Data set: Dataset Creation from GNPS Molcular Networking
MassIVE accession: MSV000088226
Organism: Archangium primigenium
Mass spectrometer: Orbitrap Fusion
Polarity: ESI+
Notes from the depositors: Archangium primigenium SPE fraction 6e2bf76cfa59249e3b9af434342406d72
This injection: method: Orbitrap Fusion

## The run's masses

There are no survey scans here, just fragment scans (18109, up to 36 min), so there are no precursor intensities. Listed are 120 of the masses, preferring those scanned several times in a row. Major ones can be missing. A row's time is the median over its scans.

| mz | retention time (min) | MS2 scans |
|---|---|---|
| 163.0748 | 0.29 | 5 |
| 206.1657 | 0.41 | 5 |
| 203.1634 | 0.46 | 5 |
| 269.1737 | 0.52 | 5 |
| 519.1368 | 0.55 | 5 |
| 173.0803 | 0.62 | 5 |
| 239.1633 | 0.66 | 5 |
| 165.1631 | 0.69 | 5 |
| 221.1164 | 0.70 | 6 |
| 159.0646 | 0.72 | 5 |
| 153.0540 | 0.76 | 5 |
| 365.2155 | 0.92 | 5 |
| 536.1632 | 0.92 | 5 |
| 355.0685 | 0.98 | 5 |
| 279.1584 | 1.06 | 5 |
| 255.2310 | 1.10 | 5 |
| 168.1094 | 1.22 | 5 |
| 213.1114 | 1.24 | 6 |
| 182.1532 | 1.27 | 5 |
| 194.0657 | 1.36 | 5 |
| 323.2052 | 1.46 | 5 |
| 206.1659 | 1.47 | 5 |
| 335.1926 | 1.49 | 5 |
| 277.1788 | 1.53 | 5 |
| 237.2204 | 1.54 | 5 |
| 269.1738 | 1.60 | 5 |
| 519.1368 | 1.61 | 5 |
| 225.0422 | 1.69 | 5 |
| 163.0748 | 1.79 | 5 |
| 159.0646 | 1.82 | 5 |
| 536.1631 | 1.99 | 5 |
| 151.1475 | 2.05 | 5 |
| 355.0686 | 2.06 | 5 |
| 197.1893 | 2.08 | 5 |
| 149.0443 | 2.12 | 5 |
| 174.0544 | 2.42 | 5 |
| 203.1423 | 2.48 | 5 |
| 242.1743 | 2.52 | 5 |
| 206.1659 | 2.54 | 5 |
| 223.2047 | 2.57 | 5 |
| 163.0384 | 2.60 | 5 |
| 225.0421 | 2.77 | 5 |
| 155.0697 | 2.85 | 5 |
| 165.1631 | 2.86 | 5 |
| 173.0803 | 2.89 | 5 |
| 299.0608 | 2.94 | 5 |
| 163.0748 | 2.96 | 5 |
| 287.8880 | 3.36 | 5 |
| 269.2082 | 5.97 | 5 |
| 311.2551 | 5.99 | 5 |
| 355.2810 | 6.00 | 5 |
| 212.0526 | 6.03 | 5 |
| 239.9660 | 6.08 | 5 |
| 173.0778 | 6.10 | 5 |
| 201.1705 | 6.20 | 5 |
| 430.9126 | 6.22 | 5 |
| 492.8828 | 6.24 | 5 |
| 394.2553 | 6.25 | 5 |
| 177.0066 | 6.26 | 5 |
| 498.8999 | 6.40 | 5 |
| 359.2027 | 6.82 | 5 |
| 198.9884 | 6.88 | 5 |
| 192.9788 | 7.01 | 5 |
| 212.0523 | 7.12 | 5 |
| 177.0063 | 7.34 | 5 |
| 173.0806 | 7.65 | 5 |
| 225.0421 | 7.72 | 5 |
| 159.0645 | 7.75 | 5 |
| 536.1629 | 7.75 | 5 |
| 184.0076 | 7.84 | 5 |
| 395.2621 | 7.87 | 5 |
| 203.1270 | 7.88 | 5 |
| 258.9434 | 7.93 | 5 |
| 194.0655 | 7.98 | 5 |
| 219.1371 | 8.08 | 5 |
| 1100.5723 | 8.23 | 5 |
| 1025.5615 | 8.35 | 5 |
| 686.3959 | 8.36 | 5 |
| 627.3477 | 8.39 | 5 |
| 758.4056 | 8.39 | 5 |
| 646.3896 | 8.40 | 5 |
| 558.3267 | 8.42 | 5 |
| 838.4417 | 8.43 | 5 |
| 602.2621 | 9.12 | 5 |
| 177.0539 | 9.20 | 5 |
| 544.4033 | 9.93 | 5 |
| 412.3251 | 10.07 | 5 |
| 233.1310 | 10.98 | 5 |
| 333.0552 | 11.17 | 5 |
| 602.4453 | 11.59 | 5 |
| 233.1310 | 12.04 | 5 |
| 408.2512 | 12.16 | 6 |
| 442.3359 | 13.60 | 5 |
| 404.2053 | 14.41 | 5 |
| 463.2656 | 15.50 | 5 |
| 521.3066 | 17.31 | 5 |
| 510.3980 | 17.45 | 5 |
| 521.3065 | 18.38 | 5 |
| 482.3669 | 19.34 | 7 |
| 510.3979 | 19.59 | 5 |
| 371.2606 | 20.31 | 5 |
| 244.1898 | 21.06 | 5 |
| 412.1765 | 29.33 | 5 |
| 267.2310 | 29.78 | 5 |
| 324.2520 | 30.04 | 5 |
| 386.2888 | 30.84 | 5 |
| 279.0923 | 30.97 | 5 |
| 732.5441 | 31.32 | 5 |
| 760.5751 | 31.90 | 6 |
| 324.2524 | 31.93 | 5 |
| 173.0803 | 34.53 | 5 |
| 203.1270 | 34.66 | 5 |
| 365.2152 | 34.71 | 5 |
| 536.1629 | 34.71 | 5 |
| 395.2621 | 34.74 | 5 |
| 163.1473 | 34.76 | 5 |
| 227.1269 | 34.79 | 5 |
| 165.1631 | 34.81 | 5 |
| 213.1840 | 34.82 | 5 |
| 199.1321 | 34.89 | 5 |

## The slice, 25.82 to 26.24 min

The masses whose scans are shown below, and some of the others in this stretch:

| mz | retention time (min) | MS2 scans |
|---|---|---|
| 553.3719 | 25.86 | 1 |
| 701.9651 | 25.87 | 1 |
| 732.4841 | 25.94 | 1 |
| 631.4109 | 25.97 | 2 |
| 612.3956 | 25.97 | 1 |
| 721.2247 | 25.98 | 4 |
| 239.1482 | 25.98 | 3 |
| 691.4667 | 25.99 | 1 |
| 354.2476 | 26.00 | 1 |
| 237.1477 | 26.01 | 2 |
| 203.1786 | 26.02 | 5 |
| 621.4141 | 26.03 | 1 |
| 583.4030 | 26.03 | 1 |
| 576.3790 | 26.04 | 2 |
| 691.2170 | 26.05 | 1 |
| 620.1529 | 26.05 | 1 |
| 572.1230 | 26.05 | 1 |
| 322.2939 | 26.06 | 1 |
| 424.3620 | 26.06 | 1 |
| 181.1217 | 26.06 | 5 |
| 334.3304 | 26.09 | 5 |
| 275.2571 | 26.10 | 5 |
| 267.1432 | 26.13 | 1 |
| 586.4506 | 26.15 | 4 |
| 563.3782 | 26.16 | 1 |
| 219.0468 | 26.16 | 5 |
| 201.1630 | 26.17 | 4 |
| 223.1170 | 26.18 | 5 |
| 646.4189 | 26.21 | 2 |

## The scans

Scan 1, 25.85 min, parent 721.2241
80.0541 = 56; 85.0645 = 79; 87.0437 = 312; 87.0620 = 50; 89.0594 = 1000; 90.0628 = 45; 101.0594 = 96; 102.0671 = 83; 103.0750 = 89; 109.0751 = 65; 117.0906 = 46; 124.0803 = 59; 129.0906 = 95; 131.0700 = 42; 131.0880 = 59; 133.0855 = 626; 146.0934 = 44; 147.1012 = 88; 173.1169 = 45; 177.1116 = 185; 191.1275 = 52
Candidate ion formulas, none certain: C41H37O12+ 0.19. Low-mass fragments fit 147.1012 C7H15O3+, 129.0906 C7H13O2+, 103.0750 C5H11O2+, 101.0594 C5H9O2+, 89.0594 C4H9O2+, 87.0437 C4H7O2+, 85.0645 C5H9O+.

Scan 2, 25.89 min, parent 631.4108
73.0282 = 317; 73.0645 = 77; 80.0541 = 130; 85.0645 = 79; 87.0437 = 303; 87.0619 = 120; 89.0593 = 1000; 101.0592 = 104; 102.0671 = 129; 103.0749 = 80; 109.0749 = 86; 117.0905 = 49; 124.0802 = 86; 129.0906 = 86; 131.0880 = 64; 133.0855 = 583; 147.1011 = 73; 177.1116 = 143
Low-mass fragments fit 147.1011 C7H15O3+, 129.0906 C7H13O2+, 103.0749 C5H11O2+, 101.0592 C5H9O2+, 89.0593 C4H9O2+, 87.0437 C4H7O2+, 85.0645 C5H9O+, 73.0645 C4H9O+, 73.0282 C3H5O2+.

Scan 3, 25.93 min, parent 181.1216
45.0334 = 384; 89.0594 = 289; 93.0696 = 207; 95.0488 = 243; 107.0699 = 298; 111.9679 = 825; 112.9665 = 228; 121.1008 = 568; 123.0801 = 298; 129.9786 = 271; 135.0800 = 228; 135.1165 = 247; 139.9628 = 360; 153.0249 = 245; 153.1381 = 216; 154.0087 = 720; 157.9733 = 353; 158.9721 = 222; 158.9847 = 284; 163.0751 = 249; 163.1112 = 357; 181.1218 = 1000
Likely formula C11H16O2 ([M+H]+, ion C11H17O2+).

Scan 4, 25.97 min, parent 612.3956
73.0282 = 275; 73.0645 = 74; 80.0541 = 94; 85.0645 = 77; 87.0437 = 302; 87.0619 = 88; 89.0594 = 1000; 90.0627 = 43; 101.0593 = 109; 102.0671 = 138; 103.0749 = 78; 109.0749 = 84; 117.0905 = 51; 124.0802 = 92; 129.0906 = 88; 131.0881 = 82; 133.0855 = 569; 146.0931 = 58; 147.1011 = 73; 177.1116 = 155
Low-mass fragments fit 147.1011 C7H15O3+, 129.0906 C7H13O2+, 117.0905 C6H13O2+, 103.0749 C5H11O2+, 101.0593 C5H9O2+, 89.0594 C4H9O2+, 87.0437 C4H7O2+, 85.0645 C5H9O+, 73.0645 C4H9O+, 73.0282 C3H5O2+.

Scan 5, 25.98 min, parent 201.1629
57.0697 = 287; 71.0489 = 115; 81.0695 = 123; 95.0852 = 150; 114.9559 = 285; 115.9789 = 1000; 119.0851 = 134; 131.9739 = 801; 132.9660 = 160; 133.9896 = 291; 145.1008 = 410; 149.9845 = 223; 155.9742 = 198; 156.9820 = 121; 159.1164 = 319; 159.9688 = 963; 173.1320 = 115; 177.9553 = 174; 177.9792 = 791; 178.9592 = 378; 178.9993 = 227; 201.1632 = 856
Best ion formula, uncertain: C15H21+. Some main peaks are unassigned, so the spectrum may be mixed.

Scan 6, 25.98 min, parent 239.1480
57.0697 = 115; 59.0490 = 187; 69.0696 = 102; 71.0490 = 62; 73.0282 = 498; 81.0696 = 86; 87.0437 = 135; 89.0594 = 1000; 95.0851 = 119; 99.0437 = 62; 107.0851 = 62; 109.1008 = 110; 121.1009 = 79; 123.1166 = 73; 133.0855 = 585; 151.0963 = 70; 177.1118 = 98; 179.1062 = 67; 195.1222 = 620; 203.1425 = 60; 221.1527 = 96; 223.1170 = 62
Tentatively pentaethylene glycol, OCCOCCOCCOCCOCCO or a related isomer (C10H22O6, [M+H]+). Confidence 0.56. Class: Organooxygen compounds.
Peak formulas, by exact mass: 57.0697: C4H9+; 59.0490: C3H7O+; 69.0696: C5H9+; 71.0490: C4H7O+; 73.0282: C3H5O2+; 81.0696: C6H9+; 87.0437: C4H7O2+; 89.0594: C4H9O2+; 95.0851: C7H11+; 99.0437: C5H7O2+; 107.0851: C8H11+; 109.1008: C8H13+; 121.1009: C9H13+; 123.1166: C9H15+; 151.0963: C6H15O4+; 177.1118: C8H17O4+; 195.1222: C8H19O5+; 223.1170: C9H19O6+
Candidates for C10H22O6 [M+H]+, with the chance of each: pentaethylene glycol, OCCOCCOCCOCCOCCO: 0.42; other: 0.58

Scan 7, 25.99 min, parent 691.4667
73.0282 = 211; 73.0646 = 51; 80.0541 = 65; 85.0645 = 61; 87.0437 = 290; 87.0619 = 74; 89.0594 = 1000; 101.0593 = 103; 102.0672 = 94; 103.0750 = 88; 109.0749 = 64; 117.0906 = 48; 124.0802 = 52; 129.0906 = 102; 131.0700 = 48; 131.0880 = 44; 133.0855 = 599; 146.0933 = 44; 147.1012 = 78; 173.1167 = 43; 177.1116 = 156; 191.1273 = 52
Low-mass fragments fit 147.1012 C7H15O3+, 129.0906 C7H13O2+, 103.0750 C5H11O2+, 101.0593 C5H9O2+, 89.0594 C4H9O2+, 87.0437 C4H7O2+, 85.0645 C5H9O+, 73.0646 C4H9O+, 73.0282 C3H5O2+.

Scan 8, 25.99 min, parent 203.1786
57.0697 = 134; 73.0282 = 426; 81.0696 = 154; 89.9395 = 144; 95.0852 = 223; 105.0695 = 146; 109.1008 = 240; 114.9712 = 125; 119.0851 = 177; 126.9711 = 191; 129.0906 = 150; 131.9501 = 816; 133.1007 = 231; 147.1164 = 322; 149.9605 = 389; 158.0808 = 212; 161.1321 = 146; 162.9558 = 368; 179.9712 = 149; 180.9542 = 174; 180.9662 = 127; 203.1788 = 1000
Ion formula C15H23+; adduct and structure open. Some main peaks are unassigned, so the spectrum may be mixed.

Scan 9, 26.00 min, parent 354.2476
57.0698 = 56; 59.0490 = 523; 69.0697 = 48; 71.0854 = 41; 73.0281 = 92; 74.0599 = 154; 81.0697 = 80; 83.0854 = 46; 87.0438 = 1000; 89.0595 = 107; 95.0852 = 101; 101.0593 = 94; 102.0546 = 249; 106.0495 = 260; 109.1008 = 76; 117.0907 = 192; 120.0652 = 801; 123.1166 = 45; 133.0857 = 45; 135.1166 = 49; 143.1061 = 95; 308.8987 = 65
Best ion formula, uncertain: C16H36NO7+. Confidence 0.80.
Peak formulas, by exact mass: 57.0698: C4H9+; 59.0490: C3H7O+; 69.0697: C5H9+; 71.0854: C5H11+; 73.0281: C3H5O2+; 81.0697: C6H9+; 83.0854: C6H11+; 87.0438: C4H7O2+; 89.0595: C4H9O2+; 95.0852: C7H11+; 101.0593: C5H9O2+; 109.1008: C8H13+; 117.0907: C6H13O2+; 123.1166: C9H15+; 135.1166: C10H15+; 143.1061: C8H15O2+

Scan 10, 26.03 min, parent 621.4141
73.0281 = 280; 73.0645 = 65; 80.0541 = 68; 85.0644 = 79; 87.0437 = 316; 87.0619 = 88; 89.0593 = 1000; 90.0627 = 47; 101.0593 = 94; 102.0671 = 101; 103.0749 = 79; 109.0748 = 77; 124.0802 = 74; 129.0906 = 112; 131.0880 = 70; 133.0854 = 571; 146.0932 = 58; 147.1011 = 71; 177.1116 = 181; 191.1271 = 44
Low-mass fragments fit 147.1011 C7H15O3+, 129.0906 C7H13O2+, 103.0749 C5H11O2+, 101.0593 C5H9O2+, 89.0593 C4H9O2+, 87.0437 C4H7O2+, 85.0644 C5H9O+, 73.0645 C4H9O+, 73.0281 C3H5O2+.

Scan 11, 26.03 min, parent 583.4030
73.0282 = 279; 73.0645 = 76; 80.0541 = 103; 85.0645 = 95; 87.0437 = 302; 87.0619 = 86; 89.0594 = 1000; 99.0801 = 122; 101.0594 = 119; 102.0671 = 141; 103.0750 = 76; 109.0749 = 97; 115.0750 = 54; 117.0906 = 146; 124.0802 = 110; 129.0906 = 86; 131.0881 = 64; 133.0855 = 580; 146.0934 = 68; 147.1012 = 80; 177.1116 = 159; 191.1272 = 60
Candidate ion formulas, none certain: C29H59O11+ 0.60. If right, neutral C29H58O11, [M+H]+. Assuming C29H59O11+: peaks explained: 191.1272 C9H19O4+, 177.1116 C8H17O4+, 147.1012 C7H15O3+, 129.0906 C7H13O2+, 117.0906 C6H13O2+, 115.0750 C6H11O2+, 103.0750 C5H11O2+, 101.0594 C5H9O2+, 99.0801 C6H11O+, 89.0594 C4H9O2+, 87.0437 C4H7O2+, 85.0645 C5H9O+, 73.0645 C4H9O+, 73.0282 C3H5O2+.

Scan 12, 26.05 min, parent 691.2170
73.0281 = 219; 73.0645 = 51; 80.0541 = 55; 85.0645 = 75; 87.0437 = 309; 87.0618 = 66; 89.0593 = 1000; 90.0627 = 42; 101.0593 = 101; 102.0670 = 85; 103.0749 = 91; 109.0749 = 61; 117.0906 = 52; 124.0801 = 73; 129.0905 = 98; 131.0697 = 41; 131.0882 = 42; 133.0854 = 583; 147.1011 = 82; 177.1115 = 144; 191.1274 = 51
Candidate ion formulas, none certain: C28H39N2O18+ 0.36; C31H40NaO16+ 0.10. Low-mass fragments fit 147.1011 C7H15O3+, 129.0905 C7H13O2+, 117.0906 C6H13O2+, 103.0749 C5H11O2+, 101.0593 C5H9O2+, 89.0593 C4H9O2+, 87.0437 C4H7O2+, 85.0645 C5H9O+, 73.0645 C4H9O+, 73.0281 C3H5O2+.

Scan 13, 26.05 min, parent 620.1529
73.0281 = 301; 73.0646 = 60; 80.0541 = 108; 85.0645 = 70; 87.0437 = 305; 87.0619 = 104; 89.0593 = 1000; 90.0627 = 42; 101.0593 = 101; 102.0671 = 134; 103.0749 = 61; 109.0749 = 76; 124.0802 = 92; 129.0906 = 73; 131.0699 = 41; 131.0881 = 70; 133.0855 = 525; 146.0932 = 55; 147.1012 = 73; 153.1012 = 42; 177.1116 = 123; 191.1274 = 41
Candidate ion formulas, none certain: C35H26NO10+ 0.53. Assuming C35H26NO10+: assigned ions: 131.0699 C6H11O3+, 103.0749 C5H11O2+, 101.0593 C5H9O2+, 87.0437 C4H7O2+, 85.0645 C5H9O+, 73.0646 C4H9O+, 73.0281 C3H5O2+.

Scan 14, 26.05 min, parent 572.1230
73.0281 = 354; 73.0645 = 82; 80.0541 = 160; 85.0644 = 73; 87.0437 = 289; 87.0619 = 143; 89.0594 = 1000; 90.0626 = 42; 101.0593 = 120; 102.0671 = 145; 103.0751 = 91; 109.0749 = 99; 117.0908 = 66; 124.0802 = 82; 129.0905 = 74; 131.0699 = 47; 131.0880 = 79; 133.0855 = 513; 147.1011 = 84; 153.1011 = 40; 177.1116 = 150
Candidate ion formulas, none certain: C23H26NO16+ 0.69. Assuming C23H26NO16+: assigned ions: 177.1116 C8H17O4+, 147.1011 C7H15O3+, 131.0699 C6H11O3+, 129.0905 C7H13O2+, 117.0908 C6H13O2+, 103.0751 C5H11O2+, 101.0593 C5H9O2+, 89.0594 C4H9O2+, 87.0437 C4H7O2+, 85.0644 C5H9O+, 73.0645 C4H9O+, 73.0281 C3H5O2+.

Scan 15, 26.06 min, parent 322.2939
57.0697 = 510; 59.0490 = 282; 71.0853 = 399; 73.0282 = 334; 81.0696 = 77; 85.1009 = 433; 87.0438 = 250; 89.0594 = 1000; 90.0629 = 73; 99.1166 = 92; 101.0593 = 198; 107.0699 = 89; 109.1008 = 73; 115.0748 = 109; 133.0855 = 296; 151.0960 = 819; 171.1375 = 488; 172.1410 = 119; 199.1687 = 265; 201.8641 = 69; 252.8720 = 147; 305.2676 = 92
Tentatively 2-[2-(2-undecoxyethoxy)ethoxy]ethanol, CCCCCCCCCCCOCCOCCOCCO or a related isomer (C17H36O4, [M+NH4]+). Confidence 0.50.
Peak formulas, by exact mass: 57.0697: C4H9+; 59.0490: C3H7O+; 71.0853: C5H11+; 73.0282: C3H5O2+; 81.0696: C6H9+; 85.1009: C6H13+; 87.0438: C4H7O2+; 99.1166: C7H15+; 101.0593: C5H9O2+; 107.0699: C4H11O3+; 109.1008: C8H13+; 115.0748: C6H11O2+; 151.0960: C6H15O4+; 171.1375: C10H19O2+; 305.2676: C17H37O4+

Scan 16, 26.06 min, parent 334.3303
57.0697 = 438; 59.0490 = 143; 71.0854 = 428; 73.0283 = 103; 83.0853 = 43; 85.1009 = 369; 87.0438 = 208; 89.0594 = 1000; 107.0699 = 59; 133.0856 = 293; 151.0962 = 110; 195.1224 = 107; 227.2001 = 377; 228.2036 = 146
Likely formula C19H40O3 ([M+NH4]+, ion C19H44NO3+). Confidence 0.80.
Peak formulas, by exact mass: 57.0697: C4H9+; 59.0490: C3H7O+; 71.0854: C5H11+; 73.0283: C3H5O2+; 83.0853: C6H11+; 85.1009: C6H13+; 87.0438: C4H7O2+; 107.0699: C4H11O3+
Candidates for C19H40O3 [M+NH4]+, with the chance of each: 2-(2-pentadecoxyethoxy)ethanol, CCCCCCCCCCCCCCCOCCOCCO: 0.46; other: 0.54

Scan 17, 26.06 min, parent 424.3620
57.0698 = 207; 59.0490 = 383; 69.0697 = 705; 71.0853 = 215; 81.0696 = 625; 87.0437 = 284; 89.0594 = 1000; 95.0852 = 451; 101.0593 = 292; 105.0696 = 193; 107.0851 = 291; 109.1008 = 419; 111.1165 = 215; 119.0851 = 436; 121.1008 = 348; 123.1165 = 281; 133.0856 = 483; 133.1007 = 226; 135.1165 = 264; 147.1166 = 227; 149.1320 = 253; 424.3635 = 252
Likely Laureth-5, CCCCCCCCCCCCOCCOCCOCCOCCOCCO or a close isomer (C22H46O6, [M+NH4]+). Confidence 0.75.
Peak formulas, by exact mass: 57.0698: C4H9+; 59.0490: C3H7O+; 69.0697: C5H9+; 71.0853: C5H11+; 81.0696: C6H9+; 87.0437: C4H7O2+; 95.0852: C7H11+; 101.0593: C5H9O2+; 105.0696: C8H9+; 107.0851: C8H11+; 109.1008: C8H13+; 111.1165: C8H15+; 119.0851: C9H11+; 121.1008: C9H13+; 123.1165: C9H15+; 135.1165: C10H15+; 147.1166: C11H15+; 149.1320: C11H17+; 424.3635: precursor
Candidates for C22H46O6 [M+NH4]+, with the chance of each: Laureth-5, CCCCCCCCCCCCOCCOCCOCCOCCOCCO: 0.26; CCCCCCC(C)CCCCOCCOCCOCCOCCOCCO: 0.03; CCCCCCCCC(C)CCOCCOCCOCCOCCOCCO: 0.03; other: 0.68

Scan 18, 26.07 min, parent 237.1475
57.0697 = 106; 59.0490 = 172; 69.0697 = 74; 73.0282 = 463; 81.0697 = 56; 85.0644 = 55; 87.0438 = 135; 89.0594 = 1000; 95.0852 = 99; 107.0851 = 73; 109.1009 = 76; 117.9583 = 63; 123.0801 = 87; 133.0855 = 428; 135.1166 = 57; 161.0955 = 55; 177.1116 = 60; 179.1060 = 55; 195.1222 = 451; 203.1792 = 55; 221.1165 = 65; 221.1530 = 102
Likely formula C14H20O3 ([M+H]+, ion C14H21O3+). Confidence 0.90.
Peak formulas, by exact mass: 57.0697: C4H9+; 59.0490: C3H7O+; 69.0697: C5H9+; 73.0282: C3H5O2+; 81.0697: C6H9+; 85.0644: C5H9O+; 87.0438: C4H7O2+; 95.0852: C7H11+; 107.0851: C8H11+; 109.1009: C8H13+; 123.0801: C8H11O+; 135.1166: C10H15+; 161.0955: C11H13O+; 179.1060: C11H15O2+; 221.1165: C13H17O3+

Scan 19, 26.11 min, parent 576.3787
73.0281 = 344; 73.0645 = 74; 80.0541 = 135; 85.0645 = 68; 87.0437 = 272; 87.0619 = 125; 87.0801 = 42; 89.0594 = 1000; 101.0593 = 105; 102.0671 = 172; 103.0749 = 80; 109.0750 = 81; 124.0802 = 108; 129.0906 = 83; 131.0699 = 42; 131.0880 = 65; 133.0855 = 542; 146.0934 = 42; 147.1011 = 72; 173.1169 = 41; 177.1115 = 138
Low-mass fragments fit 147.1011 C7H15O3+, 129.0906 C7H13O2+, 103.0749 C5H11O2+, 101.0593 C5H9O2+, 89.0594 C4H9O2+, 87.0437 C4H7O2+, 85.0645 C5H9O+, 73.0645 C4H9O+, 73.0281 C3H5O2+.

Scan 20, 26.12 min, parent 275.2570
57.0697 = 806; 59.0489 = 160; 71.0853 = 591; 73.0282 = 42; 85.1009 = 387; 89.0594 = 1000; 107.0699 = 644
Likely 2-(2-dodecoxyethoxy)ethanol, CCCCCCCCCCCCOCCOCCO or a close isomer (C16H34O3, [M+H]+). Confidence 0.77. Class: Organooxygen compounds.
Peak formulas, by exact mass: 57.0697: C4H9+; 59.0489: C3H7O+; 71.0853: C5H11+; 73.0282: C3H5O2+; 85.1009: C6H13+; 107.0699: C4H11O3+

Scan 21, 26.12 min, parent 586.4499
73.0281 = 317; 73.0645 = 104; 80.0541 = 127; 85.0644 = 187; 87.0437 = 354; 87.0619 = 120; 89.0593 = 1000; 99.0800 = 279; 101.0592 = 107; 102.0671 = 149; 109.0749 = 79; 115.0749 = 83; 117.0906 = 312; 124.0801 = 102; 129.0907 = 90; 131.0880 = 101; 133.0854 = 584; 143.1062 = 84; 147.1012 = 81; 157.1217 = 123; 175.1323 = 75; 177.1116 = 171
Best ion formula, uncertain: C29H64NO10+. Confidence 0.52.
Peak formulas, by exact mass: 73.0281: C3H5O2+; 73.0645: C4H9O+; 85.0644: C5H9O+; 87.0437: C4H7O2+; 89.0593: C4H9O2+; 99.0800: C6H11O+; 101.0592: C5H9O2+; 115.0749: C6H11O2+; 117.0906: C6H13O2+; 129.0907: C7H13O2+; 143.1062: C8H15O2+; 147.1012: C7H15O3+; 157.1217: C9H17O2+; 175.1323: C9H19O3+; 177.1116: C8H17O4+

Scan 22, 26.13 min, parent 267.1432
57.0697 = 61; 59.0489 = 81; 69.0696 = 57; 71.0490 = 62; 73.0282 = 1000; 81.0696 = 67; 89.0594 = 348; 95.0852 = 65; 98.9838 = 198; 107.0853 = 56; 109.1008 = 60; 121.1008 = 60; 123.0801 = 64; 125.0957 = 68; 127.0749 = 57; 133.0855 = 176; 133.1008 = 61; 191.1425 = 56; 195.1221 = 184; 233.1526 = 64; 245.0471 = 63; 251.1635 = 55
Likely formula C11H22O7 ([M+H]+, ion C11H23O7+). Confidence 0.81.
Peak formulas, by exact mass: 57.0697: C4H9+; 59.0489: C3H7O+; 69.0696: C5H9+; 71.0490: C4H7O+; 73.0282: C3H5O2+; 81.0696: C6H9+; 89.0594: C4H9O2+; 95.0852: C7H11+; 107.0853: C8H11+; 109.1008: C8H13+; 121.1008: C9H13+; 123.0801: C8H11O+; 125.0957: C8H13O+; 127.0749: C7H11O2+; 195.1221: C8H19O5+

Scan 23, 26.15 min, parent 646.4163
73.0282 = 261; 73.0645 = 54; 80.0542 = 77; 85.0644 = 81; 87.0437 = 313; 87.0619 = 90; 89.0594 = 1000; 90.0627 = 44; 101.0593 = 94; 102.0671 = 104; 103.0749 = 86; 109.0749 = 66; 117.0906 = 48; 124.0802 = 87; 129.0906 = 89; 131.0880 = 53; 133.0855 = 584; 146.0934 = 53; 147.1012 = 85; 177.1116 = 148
Low-mass fragments fit 147.1012 C7H15O3+, 129.0906 C7H13O2+, 103.0749 C5H11O2+, 101.0593 C5H9O2+, 89.0594 C4H9O2+, 87.0437 C4H7O2+, 85.0644 C5H9O+, 73.0645 C4H9O+, 73.0282 C3H5O2+.

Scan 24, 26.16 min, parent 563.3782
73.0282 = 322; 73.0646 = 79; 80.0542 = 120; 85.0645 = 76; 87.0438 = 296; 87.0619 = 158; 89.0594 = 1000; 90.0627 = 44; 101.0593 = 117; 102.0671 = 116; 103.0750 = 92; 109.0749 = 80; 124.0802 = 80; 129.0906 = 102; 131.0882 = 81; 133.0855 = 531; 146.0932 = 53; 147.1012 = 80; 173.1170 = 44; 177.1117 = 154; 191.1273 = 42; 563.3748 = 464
Candidate ion formulas, none certain: C30H51N4O6+ 0.13; C29H55O10+ 0.11. Low-mass fragments fit 147.1012 C7H15O3+, 129.0906 C7H13O2+, 103.0750 C5H11O2+, 101.0593 C5H9O2+, 89.0594 C4H9O2+, 87.0438 C4H7O2+, 85.0645 C5H9O+, 73.0646 C4H9O+, 73.0282 C3H5O2+.

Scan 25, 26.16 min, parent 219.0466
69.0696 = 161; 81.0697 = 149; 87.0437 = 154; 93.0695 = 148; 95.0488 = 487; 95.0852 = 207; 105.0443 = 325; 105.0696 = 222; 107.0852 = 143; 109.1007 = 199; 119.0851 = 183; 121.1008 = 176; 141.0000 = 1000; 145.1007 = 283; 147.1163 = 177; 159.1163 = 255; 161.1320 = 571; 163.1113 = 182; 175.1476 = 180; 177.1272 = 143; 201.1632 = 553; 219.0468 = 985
C12H10O2S, seen as [M+H]+; assigned to Diphenylsulfone, O=S(=O)(c1ccccc1)c1ccccc1.

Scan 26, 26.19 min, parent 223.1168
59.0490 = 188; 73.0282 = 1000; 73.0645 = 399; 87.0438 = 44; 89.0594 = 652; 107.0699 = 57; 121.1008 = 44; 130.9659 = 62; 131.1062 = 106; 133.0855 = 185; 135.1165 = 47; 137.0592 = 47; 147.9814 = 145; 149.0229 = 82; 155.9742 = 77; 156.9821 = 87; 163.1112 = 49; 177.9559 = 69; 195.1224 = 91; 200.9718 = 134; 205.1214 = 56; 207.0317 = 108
Tentatively 2-[2-[2-(2-hydroxyethoxy)ethoxy]ethoxy]ethyl formate, O=COCCOCCOCCOCCO (C9H18O6, [M+H]+). Confidence 0.50.
Peak formulas, by exact mass: 59.0490: C3H7O+; 73.0282: C3H5O2+; 73.0645: C4H9O+; 87.0438: C4H7O2+; 89.0594: C4H9O2+; 107.0699: C4H11O3+; 131.1062: C7H15O2+; 137.0592: C8H9O2+; 195.1224: C8H19O5+
Candidates for C9H18O6 [M+H]+, with the chance of each: 2-[2-[2-(2-hydroxyethoxy)ethoxy]ethoxy]ethyl formate, O=COCCOCCOCCOCCO: 0.50; other: 0.50

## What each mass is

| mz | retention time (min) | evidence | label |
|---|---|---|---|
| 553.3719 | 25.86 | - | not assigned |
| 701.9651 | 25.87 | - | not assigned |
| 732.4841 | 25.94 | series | probably a PEG-type polymer or detergent, in a series with steps of C2H4O |
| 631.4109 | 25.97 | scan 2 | not assigned |
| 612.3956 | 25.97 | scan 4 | not assigned |
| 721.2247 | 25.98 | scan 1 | not assigned |
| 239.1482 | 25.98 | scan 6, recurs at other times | tentatively pentaethylene glycol or an isomer, C10H22O6 [M+H]+, usually a lab contaminant (perhaps background, or a peak's tail) |
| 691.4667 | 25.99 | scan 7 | not assigned |
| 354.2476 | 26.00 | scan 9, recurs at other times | tentatively C16H36NO7+ (perhaps background, or a peak's tail) |
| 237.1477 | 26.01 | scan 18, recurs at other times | probably C14H20O3 [M+H]+ (perhaps background, or a peak's tail) |
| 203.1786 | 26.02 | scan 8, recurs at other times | probably C15H23+ (the spectrum may be mixed) (perhaps background, or a peak's tail) |
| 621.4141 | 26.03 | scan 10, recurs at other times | not assigned (perhaps background, or a peak's tail) |
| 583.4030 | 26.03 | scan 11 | not assigned |
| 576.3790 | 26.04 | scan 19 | not assigned |
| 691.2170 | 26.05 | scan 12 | not assigned |
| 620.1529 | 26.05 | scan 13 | not assigned |
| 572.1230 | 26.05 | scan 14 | not assigned |
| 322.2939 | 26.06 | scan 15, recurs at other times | tentatively 2-[2-(2-undecoxyethoxy)ethoxy]ethanol or an isomer, C17H36O4 [M+NH4]+, usually a lab contaminant (perhaps background, or a peak's tail) |
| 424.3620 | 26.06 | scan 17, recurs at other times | likely Laureth-5 or an isomer, C22H46O6 [M+NH4]+, usually a lab contaminant (perhaps background, or a peak's tail) |
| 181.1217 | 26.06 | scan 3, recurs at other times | probably C11H16O2 [M+H]+ (perhaps background, or a peak's tail) |
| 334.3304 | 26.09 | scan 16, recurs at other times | probably C19H40O3 [M+NH4]+ (perhaps background, or a peak's tail) |
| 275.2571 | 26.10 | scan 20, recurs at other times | likely 2-(2-dodecoxyethoxy)ethanol or an isomer, C16H34O3 [M+H]+, usually a lab contaminant (perhaps background, or a peak's tail) |
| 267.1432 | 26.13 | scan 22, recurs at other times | probably C11H22O7 [M+H]+ (perhaps background, or a peak's tail) |
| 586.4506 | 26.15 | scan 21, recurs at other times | tentatively C29H64NO10+ (perhaps background, or a peak's tail) |
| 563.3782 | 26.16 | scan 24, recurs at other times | not assigned (perhaps background, or a peak's tail) |
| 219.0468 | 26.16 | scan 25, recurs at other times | likely Diphenylsulfone, C12H10O2S [M+H]+, usually a lab contaminant (perhaps background, or a peak's tail) |
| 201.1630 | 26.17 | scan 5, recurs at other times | tentatively C15H21+ (the spectrum may be mixed) (perhaps background, or a peak's tail) |
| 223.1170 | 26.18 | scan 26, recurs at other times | tentatively 2-[2-[2-(2-hydroxyethoxy)ethoxy]ethoxy]ethyl formate, C9H18O6 [M+H]+, usually a lab contaminant (perhaps background, or a peak's tail) |
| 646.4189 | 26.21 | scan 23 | not assigned |